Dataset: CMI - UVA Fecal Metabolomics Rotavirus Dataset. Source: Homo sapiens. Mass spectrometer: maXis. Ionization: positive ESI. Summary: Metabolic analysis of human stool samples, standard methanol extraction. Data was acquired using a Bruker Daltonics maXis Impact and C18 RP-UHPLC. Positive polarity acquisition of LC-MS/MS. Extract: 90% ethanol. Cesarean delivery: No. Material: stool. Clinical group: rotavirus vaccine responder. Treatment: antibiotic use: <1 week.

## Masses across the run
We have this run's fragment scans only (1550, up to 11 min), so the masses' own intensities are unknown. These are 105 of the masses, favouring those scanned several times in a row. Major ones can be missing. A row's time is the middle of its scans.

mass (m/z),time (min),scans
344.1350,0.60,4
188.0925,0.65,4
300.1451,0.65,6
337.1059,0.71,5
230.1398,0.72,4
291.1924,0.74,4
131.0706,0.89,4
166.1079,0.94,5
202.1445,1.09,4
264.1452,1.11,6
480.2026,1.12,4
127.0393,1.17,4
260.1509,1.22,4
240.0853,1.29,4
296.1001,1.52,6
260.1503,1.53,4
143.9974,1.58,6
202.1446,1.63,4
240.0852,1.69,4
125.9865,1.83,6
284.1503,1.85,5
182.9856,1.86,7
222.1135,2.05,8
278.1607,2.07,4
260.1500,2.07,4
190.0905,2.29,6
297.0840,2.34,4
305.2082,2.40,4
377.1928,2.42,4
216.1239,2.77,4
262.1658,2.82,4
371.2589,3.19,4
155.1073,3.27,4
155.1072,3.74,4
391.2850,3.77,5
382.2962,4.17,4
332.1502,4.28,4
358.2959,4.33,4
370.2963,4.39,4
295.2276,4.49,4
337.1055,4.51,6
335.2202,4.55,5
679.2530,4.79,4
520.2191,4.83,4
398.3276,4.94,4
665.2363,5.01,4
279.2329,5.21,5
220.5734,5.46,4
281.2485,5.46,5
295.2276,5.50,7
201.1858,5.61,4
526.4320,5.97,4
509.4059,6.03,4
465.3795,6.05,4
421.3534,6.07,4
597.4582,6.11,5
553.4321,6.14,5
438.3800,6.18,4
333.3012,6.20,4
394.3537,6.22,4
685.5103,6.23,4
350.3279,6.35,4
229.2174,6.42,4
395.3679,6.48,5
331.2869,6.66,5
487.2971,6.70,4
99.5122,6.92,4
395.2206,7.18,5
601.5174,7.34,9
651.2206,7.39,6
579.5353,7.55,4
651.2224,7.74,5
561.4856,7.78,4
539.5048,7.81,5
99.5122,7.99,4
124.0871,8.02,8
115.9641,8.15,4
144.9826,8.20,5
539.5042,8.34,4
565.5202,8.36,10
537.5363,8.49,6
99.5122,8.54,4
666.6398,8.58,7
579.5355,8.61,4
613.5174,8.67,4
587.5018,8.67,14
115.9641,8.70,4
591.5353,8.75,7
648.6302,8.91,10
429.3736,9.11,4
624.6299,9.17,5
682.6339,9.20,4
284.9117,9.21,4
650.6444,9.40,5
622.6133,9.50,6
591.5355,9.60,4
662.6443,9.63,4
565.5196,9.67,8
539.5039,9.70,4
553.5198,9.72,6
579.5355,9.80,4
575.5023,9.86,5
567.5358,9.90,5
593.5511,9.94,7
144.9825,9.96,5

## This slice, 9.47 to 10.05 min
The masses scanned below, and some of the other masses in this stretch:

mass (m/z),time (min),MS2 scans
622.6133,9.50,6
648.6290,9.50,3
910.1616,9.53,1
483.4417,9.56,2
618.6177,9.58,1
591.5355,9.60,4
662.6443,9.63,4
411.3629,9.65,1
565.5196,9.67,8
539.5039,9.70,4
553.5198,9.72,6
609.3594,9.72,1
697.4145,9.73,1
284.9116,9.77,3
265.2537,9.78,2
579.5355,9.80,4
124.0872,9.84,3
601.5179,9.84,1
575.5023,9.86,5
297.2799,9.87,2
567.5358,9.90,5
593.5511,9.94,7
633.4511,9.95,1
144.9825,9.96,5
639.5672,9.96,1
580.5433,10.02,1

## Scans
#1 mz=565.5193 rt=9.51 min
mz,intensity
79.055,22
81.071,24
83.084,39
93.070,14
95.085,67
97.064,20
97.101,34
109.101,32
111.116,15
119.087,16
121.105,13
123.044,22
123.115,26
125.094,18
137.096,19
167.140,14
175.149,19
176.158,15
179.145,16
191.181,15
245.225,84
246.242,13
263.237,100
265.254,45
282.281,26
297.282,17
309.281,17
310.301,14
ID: Tentative composition C36H69O4+.

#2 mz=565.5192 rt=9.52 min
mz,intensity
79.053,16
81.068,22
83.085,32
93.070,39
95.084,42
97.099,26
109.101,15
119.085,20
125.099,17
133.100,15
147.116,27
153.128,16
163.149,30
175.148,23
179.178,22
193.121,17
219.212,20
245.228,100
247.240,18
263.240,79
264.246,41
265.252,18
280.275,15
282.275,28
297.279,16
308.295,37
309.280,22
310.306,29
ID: Tentative composition C36H69O4+.

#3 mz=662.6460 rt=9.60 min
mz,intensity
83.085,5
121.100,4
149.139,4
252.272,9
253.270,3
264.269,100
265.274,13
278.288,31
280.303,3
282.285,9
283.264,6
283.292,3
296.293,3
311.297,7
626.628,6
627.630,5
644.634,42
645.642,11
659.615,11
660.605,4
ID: Neutral losses: H2O to 644.634. Likely formula C43H83NO3 ([M+H]+, ion C43H84NO3+). This scan alone may not settle the call.

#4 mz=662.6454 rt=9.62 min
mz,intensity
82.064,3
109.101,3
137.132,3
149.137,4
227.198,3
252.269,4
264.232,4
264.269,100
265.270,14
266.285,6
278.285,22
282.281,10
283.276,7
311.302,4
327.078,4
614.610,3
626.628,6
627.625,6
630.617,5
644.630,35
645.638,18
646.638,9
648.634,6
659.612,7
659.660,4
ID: Level 3: Cer 18:1;O2/25:1 | C43H83NO3 | [M+H]+.

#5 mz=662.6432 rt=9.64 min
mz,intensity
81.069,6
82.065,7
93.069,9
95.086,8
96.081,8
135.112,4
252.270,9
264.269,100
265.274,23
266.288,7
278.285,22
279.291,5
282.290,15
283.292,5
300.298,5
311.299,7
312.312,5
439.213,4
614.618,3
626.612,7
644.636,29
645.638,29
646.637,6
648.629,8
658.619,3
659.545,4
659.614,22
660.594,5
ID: Likely the lipid Cer 43:2;O2 (C43H83NO3, [M+H]+).

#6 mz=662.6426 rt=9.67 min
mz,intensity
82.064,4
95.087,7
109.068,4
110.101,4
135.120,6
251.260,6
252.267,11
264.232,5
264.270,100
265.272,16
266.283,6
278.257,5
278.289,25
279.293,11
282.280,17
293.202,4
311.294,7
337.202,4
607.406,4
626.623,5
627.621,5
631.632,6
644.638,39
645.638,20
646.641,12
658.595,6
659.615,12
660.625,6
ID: Fragments are those of a ceramide. Mass fits Cer 18:1;O2/25:1, C43H83NO3, as [M+H]+.

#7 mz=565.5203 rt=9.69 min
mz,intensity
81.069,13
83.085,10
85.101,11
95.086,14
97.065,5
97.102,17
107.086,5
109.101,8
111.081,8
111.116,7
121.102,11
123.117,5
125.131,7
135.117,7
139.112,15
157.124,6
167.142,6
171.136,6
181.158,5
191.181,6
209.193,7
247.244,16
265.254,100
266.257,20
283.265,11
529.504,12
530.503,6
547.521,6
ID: Ion formula C36H69O4+; adduct and structure open. Class: Fatty Acyls.

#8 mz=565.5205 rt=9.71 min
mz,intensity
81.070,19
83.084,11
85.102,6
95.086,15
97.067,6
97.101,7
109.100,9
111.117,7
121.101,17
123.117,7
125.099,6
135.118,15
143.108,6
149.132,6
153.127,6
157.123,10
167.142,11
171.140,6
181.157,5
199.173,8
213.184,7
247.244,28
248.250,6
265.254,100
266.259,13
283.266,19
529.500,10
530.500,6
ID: Ion formula C36H69O4+; adduct and structure open.

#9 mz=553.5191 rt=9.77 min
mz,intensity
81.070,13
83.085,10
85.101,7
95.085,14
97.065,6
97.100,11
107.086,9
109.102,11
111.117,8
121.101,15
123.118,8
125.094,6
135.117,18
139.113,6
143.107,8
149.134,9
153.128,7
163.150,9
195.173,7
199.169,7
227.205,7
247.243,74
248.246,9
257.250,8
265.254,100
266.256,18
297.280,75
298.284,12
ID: Ion formula C35H69O4+; adduct and structure open.

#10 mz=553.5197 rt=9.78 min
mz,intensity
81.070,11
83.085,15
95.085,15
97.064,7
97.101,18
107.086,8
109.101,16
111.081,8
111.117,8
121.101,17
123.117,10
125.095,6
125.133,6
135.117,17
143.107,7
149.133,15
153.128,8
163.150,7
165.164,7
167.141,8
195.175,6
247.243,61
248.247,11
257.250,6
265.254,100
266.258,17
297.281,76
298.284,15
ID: Ion formula C35H69O4+; adduct and structure open. Class: Fatty Acyls.

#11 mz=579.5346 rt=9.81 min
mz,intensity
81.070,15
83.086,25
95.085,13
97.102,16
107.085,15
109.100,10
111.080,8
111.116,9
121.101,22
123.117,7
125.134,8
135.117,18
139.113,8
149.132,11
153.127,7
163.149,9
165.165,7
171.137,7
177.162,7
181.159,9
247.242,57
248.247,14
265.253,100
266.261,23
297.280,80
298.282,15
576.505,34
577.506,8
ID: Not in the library, but it fragments like DG 36:2 offset by -42.0106 = -C2H2O. (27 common, 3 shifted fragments) Formula C37H70O4, [M+H]+. The formula is firmer than the structure.

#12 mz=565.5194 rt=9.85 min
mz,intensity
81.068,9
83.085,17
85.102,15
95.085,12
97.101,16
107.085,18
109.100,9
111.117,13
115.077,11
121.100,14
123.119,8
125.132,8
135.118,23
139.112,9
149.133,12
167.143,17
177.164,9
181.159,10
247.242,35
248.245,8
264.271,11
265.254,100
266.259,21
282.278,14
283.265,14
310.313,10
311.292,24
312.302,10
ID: Ion formula C36H69O4+; adduct and structure open. Class: Fatty Acyls.

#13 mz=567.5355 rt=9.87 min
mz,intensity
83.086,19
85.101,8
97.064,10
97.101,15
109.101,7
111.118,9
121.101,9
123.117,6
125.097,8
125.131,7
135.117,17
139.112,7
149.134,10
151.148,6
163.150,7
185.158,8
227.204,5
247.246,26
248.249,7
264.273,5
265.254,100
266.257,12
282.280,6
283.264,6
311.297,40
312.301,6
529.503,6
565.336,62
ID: Ion formula C36H71O4+; adduct and structure open.

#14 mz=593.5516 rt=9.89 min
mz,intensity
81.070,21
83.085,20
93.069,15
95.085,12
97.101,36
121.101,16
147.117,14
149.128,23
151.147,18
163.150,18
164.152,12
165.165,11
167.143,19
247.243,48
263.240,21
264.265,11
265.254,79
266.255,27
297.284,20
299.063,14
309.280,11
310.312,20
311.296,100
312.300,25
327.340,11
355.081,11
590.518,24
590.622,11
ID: Ion formula C38H73O4+; adduct and structure open.

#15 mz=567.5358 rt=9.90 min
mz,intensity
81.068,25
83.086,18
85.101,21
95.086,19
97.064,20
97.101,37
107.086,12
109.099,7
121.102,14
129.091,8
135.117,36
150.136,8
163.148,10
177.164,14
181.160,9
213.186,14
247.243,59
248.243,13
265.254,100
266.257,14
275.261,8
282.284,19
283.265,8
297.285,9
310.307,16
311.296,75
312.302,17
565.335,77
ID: Ion formula C36H71O4+; adduct and structure open. Class: Fatty Acyls.

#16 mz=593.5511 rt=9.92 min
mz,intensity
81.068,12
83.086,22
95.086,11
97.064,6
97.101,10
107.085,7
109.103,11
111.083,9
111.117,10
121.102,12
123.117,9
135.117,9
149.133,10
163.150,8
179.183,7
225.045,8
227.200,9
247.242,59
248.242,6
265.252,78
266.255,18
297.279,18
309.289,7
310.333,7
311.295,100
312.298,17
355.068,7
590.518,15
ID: Ion formula C38H73O4+; adduct and structure open.

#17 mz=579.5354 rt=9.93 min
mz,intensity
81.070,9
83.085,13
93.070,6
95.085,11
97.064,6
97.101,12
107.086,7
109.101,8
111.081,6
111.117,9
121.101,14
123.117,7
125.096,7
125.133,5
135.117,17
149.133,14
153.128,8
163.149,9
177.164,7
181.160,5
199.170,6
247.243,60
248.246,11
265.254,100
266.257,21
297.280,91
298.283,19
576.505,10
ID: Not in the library, but it fragments like DG 36:2 offset by -42.0106 = -C2H2O. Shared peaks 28, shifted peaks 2. So [M+H]+ of C37H70O4. The link is tentative.

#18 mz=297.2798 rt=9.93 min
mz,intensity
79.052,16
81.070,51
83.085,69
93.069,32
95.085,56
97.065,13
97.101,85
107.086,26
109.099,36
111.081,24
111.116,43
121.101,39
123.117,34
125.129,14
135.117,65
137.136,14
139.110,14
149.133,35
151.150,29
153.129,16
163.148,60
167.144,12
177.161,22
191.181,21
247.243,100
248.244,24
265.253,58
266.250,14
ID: Ion formula C19H37O2+; adduct and structure open.

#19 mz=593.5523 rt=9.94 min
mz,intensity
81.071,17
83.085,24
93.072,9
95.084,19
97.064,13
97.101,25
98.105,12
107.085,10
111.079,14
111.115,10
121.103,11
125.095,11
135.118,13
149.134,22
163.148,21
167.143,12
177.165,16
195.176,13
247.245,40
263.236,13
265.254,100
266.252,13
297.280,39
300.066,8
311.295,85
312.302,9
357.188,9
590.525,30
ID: Ion formula C38H73O4+; adduct and structure open.

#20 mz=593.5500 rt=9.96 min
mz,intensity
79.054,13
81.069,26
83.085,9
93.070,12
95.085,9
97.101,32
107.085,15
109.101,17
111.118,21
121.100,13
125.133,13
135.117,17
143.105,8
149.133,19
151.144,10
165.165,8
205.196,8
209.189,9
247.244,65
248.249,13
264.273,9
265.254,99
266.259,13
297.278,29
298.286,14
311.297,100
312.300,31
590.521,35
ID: Ion formula C38H73O4+; adduct and structure open.

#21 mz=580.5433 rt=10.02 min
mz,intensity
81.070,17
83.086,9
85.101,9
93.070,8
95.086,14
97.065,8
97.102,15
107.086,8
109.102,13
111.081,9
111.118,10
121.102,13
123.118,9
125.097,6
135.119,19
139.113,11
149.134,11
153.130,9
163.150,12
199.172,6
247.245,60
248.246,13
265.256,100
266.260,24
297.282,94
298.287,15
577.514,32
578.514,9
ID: By mass alone: 121.102 C9H13+, 109.102 C8H13+, 97.102 C7H13+, 95.086 C7H11+, 81.070 C6H9+. No confident formula. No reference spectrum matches.

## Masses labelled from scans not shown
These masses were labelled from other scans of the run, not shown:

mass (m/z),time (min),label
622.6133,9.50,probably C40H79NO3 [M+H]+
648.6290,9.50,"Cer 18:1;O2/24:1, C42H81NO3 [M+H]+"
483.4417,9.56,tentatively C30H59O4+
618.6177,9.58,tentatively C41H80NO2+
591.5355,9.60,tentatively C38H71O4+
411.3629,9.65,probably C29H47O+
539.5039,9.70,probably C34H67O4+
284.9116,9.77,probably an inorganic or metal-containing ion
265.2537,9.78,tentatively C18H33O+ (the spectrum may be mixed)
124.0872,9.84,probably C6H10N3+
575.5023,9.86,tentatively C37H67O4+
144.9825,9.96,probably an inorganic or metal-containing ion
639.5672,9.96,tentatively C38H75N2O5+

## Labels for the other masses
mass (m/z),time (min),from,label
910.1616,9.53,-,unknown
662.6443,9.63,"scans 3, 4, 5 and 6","Cer 18:1;O2/25:1, C43H83NO3 [M+H]+"
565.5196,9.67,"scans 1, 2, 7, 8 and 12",tentatively C36H69O4+
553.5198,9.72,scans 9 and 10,C35H69O4+
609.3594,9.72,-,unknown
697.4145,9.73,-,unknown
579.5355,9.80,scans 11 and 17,probably C37H70O4 [M+H]+
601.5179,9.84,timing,probably [M+Na]+ of the molecule that gives 579.5355 (C37H70O4)
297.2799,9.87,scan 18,C19H37O2+
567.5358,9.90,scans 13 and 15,C36H71O4+
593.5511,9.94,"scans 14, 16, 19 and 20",C38H73O4+
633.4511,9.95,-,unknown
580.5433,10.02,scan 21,unknown

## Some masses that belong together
- At 9.80 min, 2 masses probably come from one molecule, C37H70O4: 579.5355 [M+H]+ and 601.5179 [M+Na]+.